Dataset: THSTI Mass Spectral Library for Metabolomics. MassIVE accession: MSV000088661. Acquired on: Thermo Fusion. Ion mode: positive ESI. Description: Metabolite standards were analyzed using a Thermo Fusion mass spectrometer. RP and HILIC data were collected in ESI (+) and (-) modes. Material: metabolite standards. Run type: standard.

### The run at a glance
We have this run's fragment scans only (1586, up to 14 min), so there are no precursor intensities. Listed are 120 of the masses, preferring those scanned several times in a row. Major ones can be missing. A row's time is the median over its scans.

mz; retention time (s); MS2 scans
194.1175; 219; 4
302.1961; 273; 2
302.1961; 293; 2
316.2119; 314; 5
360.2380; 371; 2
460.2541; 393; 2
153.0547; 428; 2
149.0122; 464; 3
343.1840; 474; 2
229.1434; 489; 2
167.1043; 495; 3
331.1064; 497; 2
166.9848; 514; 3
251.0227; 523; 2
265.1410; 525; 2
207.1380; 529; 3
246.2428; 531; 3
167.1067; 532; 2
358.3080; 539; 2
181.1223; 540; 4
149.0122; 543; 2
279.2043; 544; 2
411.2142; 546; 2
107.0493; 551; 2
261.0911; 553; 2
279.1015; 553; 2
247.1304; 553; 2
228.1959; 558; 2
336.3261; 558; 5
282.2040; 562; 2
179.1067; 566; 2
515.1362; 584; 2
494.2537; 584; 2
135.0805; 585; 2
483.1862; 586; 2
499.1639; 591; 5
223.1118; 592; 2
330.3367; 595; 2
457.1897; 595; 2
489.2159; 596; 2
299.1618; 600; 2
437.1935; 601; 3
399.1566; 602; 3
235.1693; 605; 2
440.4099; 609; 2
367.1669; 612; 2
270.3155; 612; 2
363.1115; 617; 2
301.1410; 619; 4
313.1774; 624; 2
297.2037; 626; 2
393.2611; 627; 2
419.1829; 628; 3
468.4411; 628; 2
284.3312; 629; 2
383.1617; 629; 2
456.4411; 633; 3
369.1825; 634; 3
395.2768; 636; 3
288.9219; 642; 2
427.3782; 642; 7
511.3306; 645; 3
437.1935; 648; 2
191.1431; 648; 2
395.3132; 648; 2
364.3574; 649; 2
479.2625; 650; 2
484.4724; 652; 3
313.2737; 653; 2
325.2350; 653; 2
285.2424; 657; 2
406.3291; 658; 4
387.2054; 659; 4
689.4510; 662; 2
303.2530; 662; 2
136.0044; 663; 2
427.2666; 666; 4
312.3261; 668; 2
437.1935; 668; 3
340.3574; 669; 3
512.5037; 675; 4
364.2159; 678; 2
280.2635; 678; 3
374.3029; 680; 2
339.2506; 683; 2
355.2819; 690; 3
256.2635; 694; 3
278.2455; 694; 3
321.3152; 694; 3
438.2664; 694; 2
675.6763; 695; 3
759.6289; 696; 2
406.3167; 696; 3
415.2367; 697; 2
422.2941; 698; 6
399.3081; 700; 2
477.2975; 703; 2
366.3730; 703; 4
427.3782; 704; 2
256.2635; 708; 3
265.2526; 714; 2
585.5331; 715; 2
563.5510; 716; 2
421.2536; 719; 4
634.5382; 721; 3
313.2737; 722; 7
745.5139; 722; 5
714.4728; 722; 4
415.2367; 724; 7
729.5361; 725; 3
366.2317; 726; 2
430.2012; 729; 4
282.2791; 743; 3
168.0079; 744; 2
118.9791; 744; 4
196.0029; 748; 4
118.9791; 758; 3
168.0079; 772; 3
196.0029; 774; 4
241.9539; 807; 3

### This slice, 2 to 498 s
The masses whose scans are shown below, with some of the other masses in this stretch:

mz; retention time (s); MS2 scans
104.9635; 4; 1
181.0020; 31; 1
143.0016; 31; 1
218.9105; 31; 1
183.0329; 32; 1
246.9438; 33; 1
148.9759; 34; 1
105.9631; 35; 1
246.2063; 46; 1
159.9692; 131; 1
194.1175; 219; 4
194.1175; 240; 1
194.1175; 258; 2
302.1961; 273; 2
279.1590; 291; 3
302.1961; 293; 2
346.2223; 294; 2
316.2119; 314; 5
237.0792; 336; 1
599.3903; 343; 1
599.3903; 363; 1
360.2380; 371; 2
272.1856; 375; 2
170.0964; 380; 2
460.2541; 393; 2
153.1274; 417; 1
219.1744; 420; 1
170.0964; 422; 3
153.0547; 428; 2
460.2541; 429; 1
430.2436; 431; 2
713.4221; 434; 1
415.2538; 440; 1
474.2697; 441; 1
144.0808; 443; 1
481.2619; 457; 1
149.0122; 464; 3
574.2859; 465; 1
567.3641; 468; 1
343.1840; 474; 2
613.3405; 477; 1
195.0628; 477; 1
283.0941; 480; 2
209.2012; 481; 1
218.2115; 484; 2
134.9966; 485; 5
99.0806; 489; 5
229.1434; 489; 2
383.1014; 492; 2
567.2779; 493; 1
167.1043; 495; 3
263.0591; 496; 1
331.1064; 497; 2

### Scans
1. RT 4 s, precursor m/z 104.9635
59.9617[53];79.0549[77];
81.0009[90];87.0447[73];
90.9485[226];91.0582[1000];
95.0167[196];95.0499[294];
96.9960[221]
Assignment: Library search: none. No formula scored well.

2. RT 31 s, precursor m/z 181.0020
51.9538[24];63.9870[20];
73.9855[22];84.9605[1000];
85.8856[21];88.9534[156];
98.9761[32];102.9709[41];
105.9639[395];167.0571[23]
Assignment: Likely inorganic or metal-containing ion.

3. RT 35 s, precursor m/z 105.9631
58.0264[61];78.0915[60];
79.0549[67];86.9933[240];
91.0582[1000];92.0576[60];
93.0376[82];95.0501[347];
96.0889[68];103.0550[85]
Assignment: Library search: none. No formula scored well.

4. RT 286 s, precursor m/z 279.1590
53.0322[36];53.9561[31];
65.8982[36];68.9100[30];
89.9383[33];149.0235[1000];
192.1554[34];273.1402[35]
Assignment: Ion C16H23O4+, likely [M+H]+ of C16H22O4; structure open. Class: Benzene and substituted derivatives.
Peak formulas, by exact mass: 149.0235: C8H5O3+
Candidates for C16H22O4 [M+H]+, with the chance of each: Diisobutyl phthalate, CC(C)COC(=O)c1ccccc1C(=O)OCC(C)C 23%; Octyl hydrogen phthalate, CCCCCCCCOC(=O)c1ccccc1C(=O)O 6%; Dibutyl phthalate, CCCCOC(=O)c1ccccc1C(=O)OCCCC 6%; not listed 65%

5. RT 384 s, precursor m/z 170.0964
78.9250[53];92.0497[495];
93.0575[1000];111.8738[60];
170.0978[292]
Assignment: Composition C12H12N+; not identified further. Class: Benzene and substituted derivatives.
Peak formulas, by exact mass: 92.0497: C6H6N+ loss of C6H6; 93.0575: C6H7N+•; 170.0978: C12H12N+ (precursor)

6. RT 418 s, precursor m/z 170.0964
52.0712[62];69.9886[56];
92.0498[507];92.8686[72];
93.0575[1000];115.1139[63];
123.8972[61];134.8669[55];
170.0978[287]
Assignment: Composition C12H12N+; not identified further. Class: Benzene and substituted derivatives.
Peak formulas, by exact mass: 92.0498: C6H6N+ loss of C6H6; 93.0575: C6H7N+•; 170.0978: C12H12N+ (precursor)

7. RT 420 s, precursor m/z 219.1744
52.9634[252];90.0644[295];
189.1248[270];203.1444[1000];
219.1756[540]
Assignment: Composition C15H23O+; not identified further.
Peak formulas, by exact mass: 203.1444: C14H19O+ loss of CH4; 219.1756: C15H23O+ (precursor)
Candidates for C15H22O [M+H]+, with the chance of each: 3,4,4a,8,8-pentamethyl-6,7-dihydro-5H-naphthalen-2-one, CC1=C(C)C2(C)CCCC(C)(C)C2=CC1=O 15%; 2,2,3,4,5,6,7-heptamethyl-4H-1-benzofuran, CC1=C2OC(C)(C)C(C)=C2C(C)C(C)=C1C 4%; 1-tert-butyl-2-methoxy-5-methyl-3-prop-1-en-2-ylbenzene, C=C(C)c1cc(C)cc(C(C)(C)C)c1OC 4%; not listed 77%

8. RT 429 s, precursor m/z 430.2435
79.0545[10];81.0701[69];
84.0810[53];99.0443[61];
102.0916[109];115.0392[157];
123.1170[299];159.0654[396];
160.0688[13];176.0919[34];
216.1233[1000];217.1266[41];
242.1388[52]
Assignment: Composition C21H36NO8+; not identified further. Class: Carboxylic acids and derivatives.
Peak formulas, by exact mass: 81.0701: C6H9+; 84.0810: C5H10N+; 99.0443: C5H7O2+; 102.0916: C5H12NO+; 115.0392: C5H7O3+; 123.1170: C9H15+; 159.0654: C7H11O4+; 216.1233: C10H18NO4+; 242.1388: C12H20NO4+

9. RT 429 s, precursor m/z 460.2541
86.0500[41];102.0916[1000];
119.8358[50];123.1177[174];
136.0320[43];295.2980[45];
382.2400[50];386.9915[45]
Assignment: Tentative composition C22H38NO9+.
Peak formulas, by exact mass: 102.0916: C5H12NO+; 123.1177: C9H15+

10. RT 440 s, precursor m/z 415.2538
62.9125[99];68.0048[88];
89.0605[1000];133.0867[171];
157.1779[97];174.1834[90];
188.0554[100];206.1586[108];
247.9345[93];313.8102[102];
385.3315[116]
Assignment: [M+H]+ of C18H38O10, probably Nonaethylene glycol, OCCOCCOCCOCCOCCOCCOCCOCCOCCO.
Peak formulas, by exact mass: 89.0605: C4H9O2+ from *CCOCCO; 133.0867: C6H13O3+ from *CCOCCOCCO
Candidates for C18H38O10 [M+H]+, with the chance of each: Nonaethylene glycol, OCCOCCOCCOCCOCCOCCOCCOCCOCCO 82%; COCOCOCCCOCOCCCOCOCCCOCCOCCO 6%; OCCOCCOCCOCC(COCCO)COCCOCCOCCO 3%; not listed 9%

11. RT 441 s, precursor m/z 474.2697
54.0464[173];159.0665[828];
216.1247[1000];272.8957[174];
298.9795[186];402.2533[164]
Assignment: Tentative composition C23H40NO9+. This scan alone may not settle the call.

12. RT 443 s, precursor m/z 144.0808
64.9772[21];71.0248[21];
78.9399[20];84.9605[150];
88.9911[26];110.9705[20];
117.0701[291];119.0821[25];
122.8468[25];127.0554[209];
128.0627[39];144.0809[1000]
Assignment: Composition C10H10N+; not identified further. This scan alone may not settle the call.
Peak formulas, by exact mass: 117.0701: C9H9+ loss of HCN; 127.0554: C10H7+ loss of NH3; 128.0627: C10H8+•; 144.0809: C10H10N+ (precursor)

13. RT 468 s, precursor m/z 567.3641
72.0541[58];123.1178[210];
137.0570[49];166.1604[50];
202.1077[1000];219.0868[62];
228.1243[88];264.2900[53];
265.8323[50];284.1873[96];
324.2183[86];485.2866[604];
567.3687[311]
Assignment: Ion C30H51N2O8+, likely [M+H]+ of C30H50N2O8; structure open.
Peak formulas, by exact mass: 123.1178: C9H15+; 166.1604: C11H20N+; 202.1077: C9H16NO4+; 219.0868: C9H15O6+; 228.1243: C11H18NO4+; 324.2183: C18H30NO4+; 485.2866: C24H41N2O8+ loss of C6H10; 567.3687: C30H51N2O8+ (precursor)

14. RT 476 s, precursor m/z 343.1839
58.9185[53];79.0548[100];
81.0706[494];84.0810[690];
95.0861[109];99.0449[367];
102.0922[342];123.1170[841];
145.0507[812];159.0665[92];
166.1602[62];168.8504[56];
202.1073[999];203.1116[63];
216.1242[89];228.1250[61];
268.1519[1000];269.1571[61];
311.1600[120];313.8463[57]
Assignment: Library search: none. Tentative formulas, best first: C14H28N2NaO6+ 0.08. Neutral losses: C2H5NO2 to 268.1519. By mass alone: 159.0665 C8H7N4+, 123.1170 C9H15+, 95.0861 C7H11+, 84.0810 C5H10N+, 81.0706 C6H9+, 79.0548 C6H7+. Possible markers: 84.0810 (lysine or pipecolate immonium).

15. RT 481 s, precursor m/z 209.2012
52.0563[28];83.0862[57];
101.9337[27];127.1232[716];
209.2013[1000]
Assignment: Ion C13H25N2+, likely [M+H]+ of C13H24N2; structure open.
Peak formulas, by exact mass: 83.0862: C6H11+; 127.1232: C7H15N2+ loss of C6H10; 209.2013: C13H25N2+ (precursor)

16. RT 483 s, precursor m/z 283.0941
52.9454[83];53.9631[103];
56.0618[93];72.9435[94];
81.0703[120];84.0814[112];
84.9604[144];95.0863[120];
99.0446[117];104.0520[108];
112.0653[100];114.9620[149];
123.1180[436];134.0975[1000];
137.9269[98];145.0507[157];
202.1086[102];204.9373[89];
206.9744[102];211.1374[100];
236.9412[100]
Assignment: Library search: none. No formula scored well. By mass alone: 145.0507 C7H5N4+, 99.0446 C5H7O2+, 84.0814 C5H10N+, 81.0703 C6H9+.

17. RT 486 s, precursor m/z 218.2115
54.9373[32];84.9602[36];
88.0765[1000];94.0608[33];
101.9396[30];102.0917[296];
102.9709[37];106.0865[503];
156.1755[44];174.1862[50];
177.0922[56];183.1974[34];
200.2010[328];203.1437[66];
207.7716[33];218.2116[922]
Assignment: Composition C12H28NO2+; not identified further.
Peak formulas, by exact mass: 156.1755: C10H22N+ loss of C2H6O2; 174.1862: C10H24NO+ loss of C2H4O; 200.2010: C12H26NO+ loss of H2O; 218.2116: C12H28NO2+ (precursor)

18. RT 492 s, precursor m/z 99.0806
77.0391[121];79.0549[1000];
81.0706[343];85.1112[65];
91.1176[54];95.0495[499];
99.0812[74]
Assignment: Ion C6H11O+, likely [M+H]+ of C6H10O; structure open.

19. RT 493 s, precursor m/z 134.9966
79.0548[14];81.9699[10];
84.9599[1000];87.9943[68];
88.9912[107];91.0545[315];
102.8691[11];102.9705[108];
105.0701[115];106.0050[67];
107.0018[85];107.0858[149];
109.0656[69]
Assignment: Probably not a sample metabolite as such: calcium adduct ion, CaC2H7O4+.

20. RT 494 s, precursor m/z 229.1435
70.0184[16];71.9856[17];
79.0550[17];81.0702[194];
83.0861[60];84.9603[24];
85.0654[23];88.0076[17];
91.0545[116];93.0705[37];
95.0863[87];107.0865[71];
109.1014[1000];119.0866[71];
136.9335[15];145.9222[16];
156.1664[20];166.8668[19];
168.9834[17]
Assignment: Ion C12H21O4+, likely [M+H]+ of C12H20O4; structure open.
Peak formulas, by exact mass: 81.0702: C6H9+; 83.0861: C6H11+; 91.0545: C7H7+; 95.0863: C7H11+; 107.0865: C8H11+; 109.1014: C8H13+; 119.0866: C9H11+

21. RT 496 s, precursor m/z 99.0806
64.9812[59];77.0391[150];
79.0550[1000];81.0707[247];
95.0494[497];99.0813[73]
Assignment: Ion C6H11O+, likely [M+H]+ of C6H10O; structure open.

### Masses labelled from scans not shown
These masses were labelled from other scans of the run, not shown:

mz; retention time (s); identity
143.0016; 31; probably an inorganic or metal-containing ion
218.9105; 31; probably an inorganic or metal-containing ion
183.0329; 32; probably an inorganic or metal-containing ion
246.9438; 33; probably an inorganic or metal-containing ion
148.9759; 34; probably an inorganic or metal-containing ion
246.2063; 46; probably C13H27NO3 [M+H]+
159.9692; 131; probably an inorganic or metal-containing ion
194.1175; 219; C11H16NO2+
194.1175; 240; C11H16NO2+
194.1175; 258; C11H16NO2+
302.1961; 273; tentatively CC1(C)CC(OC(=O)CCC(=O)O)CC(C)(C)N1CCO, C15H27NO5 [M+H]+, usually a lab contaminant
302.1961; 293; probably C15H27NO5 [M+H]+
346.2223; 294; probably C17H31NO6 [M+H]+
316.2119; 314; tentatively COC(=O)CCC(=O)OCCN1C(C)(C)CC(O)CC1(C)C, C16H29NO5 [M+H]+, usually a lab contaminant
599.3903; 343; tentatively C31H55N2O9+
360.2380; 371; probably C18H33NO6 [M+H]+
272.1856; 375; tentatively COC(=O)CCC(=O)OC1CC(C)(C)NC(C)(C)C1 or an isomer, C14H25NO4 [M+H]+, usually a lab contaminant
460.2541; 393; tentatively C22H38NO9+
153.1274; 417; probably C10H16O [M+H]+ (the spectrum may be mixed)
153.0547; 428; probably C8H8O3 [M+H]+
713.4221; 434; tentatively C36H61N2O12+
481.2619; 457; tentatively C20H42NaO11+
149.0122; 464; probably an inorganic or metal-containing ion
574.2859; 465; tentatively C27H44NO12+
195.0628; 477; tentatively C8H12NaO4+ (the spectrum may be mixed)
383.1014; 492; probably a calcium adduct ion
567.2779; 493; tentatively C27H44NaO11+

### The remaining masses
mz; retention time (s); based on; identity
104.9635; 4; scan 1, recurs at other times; no label (perhaps background, or a peak's tail)
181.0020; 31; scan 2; probably an inorganic or metal-containing ion
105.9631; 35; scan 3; no label
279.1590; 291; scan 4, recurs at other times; probably C16H22O4 [M+H]+ (perhaps background, or a peak's tail)
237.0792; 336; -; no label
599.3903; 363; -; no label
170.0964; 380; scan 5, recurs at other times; C12H12N+ (perhaps background, or a peak's tail)
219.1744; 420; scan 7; C15H23O+
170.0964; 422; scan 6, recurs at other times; C12H12N+ (perhaps background, or a peak's tail)
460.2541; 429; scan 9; tentatively C22H38NO9+
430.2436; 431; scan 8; C21H36NO8+
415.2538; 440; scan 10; likely Nonaethylene glycol, C18H38O10 [M+H]+, usually a lab contaminant
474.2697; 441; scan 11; tentatively C23H40NO9+
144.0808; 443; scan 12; probably C10H10N+
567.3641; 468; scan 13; probably C30H50N2O8 [M+H]+
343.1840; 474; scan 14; no label
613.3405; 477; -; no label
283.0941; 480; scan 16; no label
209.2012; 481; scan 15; probably C13H24N2 [M+H]+
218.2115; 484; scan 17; C12H28NO2+
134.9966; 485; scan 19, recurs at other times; probably a calcium adduct ion (perhaps background, or a peak's tail)
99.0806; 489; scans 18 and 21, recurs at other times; probably C6H10O [M+H]+ (perhaps background, or a peak's tail)
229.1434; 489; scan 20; probably C12H20O4 [M+H]+
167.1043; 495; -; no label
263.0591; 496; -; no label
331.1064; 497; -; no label